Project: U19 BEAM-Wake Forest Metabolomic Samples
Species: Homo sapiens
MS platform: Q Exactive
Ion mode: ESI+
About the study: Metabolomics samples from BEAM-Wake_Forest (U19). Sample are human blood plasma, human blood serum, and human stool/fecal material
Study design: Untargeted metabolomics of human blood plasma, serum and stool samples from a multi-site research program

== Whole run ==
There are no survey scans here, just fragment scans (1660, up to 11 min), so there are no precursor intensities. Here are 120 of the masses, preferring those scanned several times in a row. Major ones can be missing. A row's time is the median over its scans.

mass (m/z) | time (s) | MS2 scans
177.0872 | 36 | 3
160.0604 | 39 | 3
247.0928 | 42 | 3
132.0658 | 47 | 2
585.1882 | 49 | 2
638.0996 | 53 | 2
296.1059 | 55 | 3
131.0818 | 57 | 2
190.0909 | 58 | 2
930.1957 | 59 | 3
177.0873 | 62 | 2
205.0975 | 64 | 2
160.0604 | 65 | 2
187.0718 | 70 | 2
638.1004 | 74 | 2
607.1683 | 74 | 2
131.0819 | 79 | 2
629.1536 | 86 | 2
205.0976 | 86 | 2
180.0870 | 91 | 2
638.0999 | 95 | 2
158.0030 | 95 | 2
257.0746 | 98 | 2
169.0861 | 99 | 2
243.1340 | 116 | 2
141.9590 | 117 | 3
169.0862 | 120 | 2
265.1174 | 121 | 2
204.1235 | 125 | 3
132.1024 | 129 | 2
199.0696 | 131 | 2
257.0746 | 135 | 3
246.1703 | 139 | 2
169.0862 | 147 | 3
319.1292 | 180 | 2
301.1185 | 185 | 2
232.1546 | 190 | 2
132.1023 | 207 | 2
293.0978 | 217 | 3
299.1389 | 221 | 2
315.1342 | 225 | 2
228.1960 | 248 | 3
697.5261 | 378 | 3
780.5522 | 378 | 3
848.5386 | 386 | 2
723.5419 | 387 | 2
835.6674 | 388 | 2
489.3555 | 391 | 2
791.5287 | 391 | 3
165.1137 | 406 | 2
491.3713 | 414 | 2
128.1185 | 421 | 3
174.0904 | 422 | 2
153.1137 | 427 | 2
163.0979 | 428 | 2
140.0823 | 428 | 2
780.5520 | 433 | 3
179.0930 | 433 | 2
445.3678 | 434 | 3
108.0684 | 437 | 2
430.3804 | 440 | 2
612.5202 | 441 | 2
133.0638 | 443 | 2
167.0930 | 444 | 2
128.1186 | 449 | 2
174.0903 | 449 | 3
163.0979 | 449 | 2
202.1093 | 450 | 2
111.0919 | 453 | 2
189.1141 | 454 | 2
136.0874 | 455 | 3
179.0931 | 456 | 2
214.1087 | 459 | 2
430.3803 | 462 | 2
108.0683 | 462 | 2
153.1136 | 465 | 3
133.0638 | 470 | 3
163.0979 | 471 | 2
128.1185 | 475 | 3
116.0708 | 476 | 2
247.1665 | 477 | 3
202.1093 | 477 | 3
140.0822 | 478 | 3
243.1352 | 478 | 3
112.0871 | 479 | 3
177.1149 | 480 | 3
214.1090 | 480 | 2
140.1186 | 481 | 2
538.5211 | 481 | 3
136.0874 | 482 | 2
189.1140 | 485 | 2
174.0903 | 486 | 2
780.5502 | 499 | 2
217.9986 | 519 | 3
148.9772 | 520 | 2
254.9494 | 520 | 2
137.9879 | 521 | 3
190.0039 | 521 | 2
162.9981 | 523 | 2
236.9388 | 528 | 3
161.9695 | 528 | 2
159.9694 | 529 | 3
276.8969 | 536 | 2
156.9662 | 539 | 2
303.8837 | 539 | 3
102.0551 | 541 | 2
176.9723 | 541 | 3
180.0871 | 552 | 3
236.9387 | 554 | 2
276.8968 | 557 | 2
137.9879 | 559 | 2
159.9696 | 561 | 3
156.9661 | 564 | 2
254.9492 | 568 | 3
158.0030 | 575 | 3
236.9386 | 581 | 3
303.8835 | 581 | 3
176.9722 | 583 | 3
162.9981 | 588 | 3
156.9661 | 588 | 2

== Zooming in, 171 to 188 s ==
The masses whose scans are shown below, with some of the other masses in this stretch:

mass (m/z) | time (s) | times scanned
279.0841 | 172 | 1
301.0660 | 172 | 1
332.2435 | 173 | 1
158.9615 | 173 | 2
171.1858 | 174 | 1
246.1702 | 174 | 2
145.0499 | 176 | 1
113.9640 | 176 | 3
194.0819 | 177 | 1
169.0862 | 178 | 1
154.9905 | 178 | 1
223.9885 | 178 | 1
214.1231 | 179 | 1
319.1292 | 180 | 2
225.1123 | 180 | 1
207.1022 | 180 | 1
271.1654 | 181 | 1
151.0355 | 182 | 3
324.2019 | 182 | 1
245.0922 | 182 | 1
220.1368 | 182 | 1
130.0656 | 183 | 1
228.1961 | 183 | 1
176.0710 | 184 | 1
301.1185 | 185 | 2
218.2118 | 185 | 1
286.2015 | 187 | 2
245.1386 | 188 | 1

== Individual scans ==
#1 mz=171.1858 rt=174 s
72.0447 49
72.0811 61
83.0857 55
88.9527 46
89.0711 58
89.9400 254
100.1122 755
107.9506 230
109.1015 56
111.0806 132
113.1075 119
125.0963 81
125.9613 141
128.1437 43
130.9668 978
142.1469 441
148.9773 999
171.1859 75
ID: Composition C10H23N2+; not identified further. A better scan would help confirm this. Some main peaks are unassigned, so the spectrum may be mixed.

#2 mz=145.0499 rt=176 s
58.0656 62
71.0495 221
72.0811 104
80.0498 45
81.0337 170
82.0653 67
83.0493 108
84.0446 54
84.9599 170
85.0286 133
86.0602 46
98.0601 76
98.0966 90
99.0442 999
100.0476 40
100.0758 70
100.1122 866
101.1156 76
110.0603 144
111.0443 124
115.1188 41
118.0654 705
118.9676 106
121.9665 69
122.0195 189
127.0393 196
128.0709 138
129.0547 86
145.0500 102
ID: Composition C6H9O4+; not identified further. Some main peaks are unassigned, so the spectrum may be mixed.

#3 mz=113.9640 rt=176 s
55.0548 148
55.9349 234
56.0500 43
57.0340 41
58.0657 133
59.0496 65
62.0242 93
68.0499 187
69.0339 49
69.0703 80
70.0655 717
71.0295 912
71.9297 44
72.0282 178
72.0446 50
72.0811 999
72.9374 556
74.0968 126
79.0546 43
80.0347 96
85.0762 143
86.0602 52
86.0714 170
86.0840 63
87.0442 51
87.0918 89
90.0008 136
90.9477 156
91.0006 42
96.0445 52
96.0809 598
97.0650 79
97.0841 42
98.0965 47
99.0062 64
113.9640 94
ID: Reads as iron adduct ion (FeC2H4NO+). A better scan would help confirm this. Estimated probability 0.95.

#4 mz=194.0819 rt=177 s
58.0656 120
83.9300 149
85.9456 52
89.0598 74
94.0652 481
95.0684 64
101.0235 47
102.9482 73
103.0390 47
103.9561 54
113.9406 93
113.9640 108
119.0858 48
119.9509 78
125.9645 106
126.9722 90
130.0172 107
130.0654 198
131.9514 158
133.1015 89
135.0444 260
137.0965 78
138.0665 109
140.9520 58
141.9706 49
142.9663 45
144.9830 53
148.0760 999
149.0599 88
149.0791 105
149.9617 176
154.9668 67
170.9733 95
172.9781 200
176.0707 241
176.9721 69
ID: Tentative composition C10H12NO3+. A better scan would help confirm this. Estimated probability 0.75.
Peak assignments: 176.0707 C10H10NO2+ (loss of H2O) | 149.0599 C9H9O2+ (loss of CH3NO) | 148.0760 C9H10NO+ (loss of CH2O2) | 135.0444 C8H7O2+ (loss of C2H5NO) | 130.0654 C9H8N+ (loss of CH2O2 + H2O) | 119.0858 C9H11+ (loss of CHNO3) | 103.0390 C4H7O3+ (loss of C6H5N) | 101.0235 C4H5O3+ (loss of C6H7N) | 94.0652 C6H8N+ (loss of C4H4O3) | 89.0598 C4H9O2+ (loss of C6H3NO) | 58.0656 C3H8N+ (loss of C7H4O3)

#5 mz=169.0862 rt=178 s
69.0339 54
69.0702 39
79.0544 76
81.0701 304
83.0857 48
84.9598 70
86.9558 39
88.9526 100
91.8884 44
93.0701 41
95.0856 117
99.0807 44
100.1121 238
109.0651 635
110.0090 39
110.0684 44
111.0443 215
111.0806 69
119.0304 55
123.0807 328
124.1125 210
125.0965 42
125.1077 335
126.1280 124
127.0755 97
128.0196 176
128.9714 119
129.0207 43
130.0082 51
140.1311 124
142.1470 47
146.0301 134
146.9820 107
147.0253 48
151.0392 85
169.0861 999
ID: Likely formula C9H12O3 ([M+H]+, ion C9H13O3+). Estimated probability 0.91.
Peak assignments: 169.0861 C9H13O3+ (precursor) | 127.0755 C7H11O2+ (loss of C2H2O) | 125.0965 C8H13O+ (loss of CO2) | 123.0807 C8H11O+ (loss of CH2O2) | 111.0806 C7H11O+ (loss of C2H2O2) | 111.0443 C6H7O2+ (loss of C3H6O) | 109.0651 C7H9O+ (loss of C2H4O2) | 99.0807 C6H11O+ (loss of C3H2O2) | 95.0856 C7H11+ (loss of C2H2O3) | 93.0701 C7H9+ (loss of C2H4O3) | 83.0857 C6H11+ (loss of C3H2O3) | 81.0701 C6H9+ (loss of C3H4O3) | 79.0544 C6H7+ (loss of C3H6O3) | 69.0702 C5H9+ (loss of C4H4O3) | 69.0339 C4H5O+ (loss of C5H8O2)
Possible structures for C9H12O3 [M+H]+ (probability): 3,5-dimethyl-5-(2-oxopropyl)furan-2-one, CC(=O)CC1(C)C=C(C)C(=O)O1, p=10% | 3-methyl-2-(3-oxobutyl)-2H-furan-5-one, CC(=O)CCC1OC(=O)C=C1C, p=9% | CC(=O)CCC1=C(C)COC1=O (in silico), p=6% | none of these, p=75%

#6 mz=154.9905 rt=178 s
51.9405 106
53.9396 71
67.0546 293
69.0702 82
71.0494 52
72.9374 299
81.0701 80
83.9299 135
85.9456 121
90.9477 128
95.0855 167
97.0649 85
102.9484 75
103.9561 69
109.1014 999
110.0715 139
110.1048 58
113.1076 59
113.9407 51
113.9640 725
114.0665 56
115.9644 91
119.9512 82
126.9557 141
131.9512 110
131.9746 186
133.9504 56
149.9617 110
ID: Reads as inorganic or metal-containing ion. Estimated probability 0.80.

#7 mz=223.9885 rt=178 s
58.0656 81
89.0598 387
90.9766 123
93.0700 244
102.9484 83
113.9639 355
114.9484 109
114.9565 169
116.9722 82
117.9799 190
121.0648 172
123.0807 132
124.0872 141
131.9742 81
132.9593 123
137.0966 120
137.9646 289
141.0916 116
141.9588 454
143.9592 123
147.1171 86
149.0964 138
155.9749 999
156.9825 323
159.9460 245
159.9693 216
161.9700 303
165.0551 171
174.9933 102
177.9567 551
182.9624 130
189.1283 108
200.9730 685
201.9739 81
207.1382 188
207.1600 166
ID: Reads as inorganic or metal-containing ion. Estimated probability 0.80.

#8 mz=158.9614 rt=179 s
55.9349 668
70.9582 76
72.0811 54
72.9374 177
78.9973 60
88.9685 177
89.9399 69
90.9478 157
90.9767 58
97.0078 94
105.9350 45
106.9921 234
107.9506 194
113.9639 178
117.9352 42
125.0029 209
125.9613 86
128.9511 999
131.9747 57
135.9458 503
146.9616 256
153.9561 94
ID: Reads as salt cluster ion. Estimated probability 0.80.

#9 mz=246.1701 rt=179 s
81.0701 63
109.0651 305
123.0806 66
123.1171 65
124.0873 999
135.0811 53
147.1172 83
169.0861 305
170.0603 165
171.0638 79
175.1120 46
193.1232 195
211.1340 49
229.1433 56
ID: Likely formula C12H20O4 ([M+NH4]+, ion C12H24NO4+).

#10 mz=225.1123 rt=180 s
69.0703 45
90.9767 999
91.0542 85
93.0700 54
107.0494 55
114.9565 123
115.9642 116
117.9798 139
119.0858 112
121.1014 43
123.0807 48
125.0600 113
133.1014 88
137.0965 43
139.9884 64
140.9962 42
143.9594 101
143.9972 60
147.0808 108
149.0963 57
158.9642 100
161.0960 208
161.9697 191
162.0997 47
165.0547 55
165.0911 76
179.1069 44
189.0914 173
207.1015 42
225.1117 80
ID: Tentative composition C12H17O4+. Some main peaks are unassigned, so the spectrum may be mixed.

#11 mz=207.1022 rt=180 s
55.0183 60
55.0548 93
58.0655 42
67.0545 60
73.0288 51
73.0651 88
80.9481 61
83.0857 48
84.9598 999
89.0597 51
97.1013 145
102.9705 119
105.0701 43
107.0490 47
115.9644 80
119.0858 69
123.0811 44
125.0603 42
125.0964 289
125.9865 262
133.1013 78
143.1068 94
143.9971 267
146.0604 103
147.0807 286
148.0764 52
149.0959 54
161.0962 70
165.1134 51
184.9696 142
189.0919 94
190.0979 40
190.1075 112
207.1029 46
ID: Tentative composition C12H15O3+. The call may need more than this one scan. Some main peaks are unassigned, so the spectrum may be mixed.

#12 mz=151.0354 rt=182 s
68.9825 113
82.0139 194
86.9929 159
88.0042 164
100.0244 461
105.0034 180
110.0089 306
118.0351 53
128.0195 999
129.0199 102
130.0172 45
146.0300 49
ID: Reads as magnesium adduct ion (MgC5H7N2O2+). Estimated probability 0.79.

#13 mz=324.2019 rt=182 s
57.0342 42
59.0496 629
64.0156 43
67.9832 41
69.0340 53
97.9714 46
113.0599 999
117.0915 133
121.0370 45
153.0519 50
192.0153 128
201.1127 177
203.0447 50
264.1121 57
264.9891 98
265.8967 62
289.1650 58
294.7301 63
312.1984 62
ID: Tentative composition C14H30NO7+. Estimated probability 0.75.
Peak assignments: 289.1650 C14H25O6+ (loss of H2O + NH3) | 117.0915 C6H13O2+ | 113.0599 C6H9O2+ | 69.0340 C4H5O+ | 59.0496 C3H7O+ | 57.0342 C3H5O+

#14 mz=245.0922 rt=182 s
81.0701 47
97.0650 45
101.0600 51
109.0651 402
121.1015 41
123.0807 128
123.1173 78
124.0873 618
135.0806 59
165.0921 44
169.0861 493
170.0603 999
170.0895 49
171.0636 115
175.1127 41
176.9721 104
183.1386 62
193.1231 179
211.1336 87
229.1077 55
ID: Likely formula C13H12N2O3 ([M+H]+, ion C13H13N2O3+).

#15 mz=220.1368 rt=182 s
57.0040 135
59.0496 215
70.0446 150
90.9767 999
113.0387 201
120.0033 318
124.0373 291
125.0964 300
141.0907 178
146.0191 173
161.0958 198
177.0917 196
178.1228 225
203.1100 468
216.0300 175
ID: Composition C10H22NO2S+; not identified further. A better scan would help confirm this.

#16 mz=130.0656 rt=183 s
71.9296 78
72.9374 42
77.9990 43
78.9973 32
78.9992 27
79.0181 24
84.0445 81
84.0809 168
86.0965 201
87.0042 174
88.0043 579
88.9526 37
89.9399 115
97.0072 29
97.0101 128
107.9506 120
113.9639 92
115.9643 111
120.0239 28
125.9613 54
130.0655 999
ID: Composition C9H8N+; not identified further. May be an in-source fragment. Some main peaks are unassigned, so the spectrum may be mixed.

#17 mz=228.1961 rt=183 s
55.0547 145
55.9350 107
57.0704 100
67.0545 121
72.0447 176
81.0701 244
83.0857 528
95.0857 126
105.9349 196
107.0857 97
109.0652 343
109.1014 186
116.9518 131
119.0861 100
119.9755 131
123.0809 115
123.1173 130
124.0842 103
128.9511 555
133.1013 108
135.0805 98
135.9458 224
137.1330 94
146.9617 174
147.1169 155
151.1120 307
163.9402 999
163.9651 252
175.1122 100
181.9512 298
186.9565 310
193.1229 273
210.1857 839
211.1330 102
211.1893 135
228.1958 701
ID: Tentative composition C13H26NO2+. Another ion of the same compound would help confirm this.

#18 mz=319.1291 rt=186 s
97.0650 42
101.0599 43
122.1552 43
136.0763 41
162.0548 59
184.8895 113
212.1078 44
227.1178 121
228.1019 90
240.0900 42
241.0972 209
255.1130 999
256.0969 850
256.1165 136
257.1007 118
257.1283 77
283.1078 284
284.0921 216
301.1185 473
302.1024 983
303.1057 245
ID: Likely formula C16H18N2O5 ([M+H]+, ion C16H19N2O5+). Estimated probability 0.89.
Peak assignments: 302.1024 C16H16NO5+ (loss of NH3) | 301.1185 C16H17N2O4+ (loss of H2O) | 284.0921 C16H14NO4+ (loss of H2O + NH3) | 283.1078 C16H15N2O3+ (loss of 2 H2O) | 257.1283 C15H17N2O2+ (loss of CH2O3) | 256.0969 C15H14NO3+ (loss of CH5NO2) | 255.1130 C15H15N2O2+ (loss of CH2O2 + H2O) | 241.0972 C14H13N2O2+ (loss of C2H6O3) | 228.1019 C14H14NO2+ (loss of C2H5NO3) | 227.1178 C14H15N2O+ (loss of C2H4O4) | 212.1078 C14H14NO+ (loss of C2H5NO4) | 162.0548 C9H8NO2+ (loss of C7H11NO3) | 136.0763 C8H10NO+ (loss of C8H9NO4) | 101.0599 C5H9O2+ | 97.0650 C6H9O+
Possible structures for C16H18N2O5 [M+H]+ (probability): C=CC1=C(C)C(=O)NC1=CC1(O)NC(=O)C(CCC(=O)O)=C1C, p=16% | C=CC1=C(C)C(=O)NC1(O)C=C1NC(=O)C(CCC(=O)O)=C1C, p=15% | C=CC1=C(C)C(O)(C=C2NC(=O)C(CCC(=O)O)=C2C)NC1=O, p=12% | C=CC1=C(C)C(=CC2(O)NC(=O)C(CCC(=O)O)=C2C)NC1=O, p=12% | none of these, p=45%

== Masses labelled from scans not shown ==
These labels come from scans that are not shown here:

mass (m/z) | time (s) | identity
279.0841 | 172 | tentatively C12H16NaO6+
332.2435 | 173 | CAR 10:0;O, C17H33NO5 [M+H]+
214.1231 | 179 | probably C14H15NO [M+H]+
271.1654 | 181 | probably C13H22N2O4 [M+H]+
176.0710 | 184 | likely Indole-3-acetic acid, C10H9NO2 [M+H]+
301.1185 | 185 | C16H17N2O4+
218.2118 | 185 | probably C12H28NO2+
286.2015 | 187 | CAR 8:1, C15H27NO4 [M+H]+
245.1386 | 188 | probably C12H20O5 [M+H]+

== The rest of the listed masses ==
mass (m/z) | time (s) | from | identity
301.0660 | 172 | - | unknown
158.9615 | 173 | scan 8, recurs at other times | probably a salt cluster ion (perhaps background, or a peak's tail)
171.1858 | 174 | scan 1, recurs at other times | probably C10H23N2+ (the spectrum may be mixed) (perhaps background, or a peak's tail)
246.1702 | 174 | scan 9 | probably C12H20O4 [M+NH4]+
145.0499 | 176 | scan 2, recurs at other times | probably C6H9O4+ (the spectrum may be mixed) (perhaps background, or a peak's tail)
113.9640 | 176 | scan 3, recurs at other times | probably an iron adduct ion (perhaps background, or a peak's tail)
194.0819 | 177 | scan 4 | tentatively C10H12NO3+
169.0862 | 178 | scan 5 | probably C9H12O3 [M+H]+
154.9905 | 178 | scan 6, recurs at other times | probably an inorganic or metal-containing ion (perhaps background, or a peak's tail)
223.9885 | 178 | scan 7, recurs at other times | probably an inorganic or metal-containing ion (perhaps background, or a peak's tail)
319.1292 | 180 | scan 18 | probably C16H18N2O5 [M+H]+
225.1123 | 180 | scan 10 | tentatively C12H17O4+ (the spectrum may be mixed)
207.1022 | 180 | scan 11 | tentatively C12H15O3+ (the spectrum may be mixed)
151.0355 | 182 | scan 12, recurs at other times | probably a magnesium adduct ion (perhaps background, or a peak's tail)
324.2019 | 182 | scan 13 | tentatively C14H30NO7+
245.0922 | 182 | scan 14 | probably C13H12N2O3 [M+H]+
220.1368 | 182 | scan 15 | probably C10H22NO2S+
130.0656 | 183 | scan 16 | probably C9H8N+ (the spectrum may be mixed)
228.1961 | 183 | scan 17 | tentatively C13H26NO2+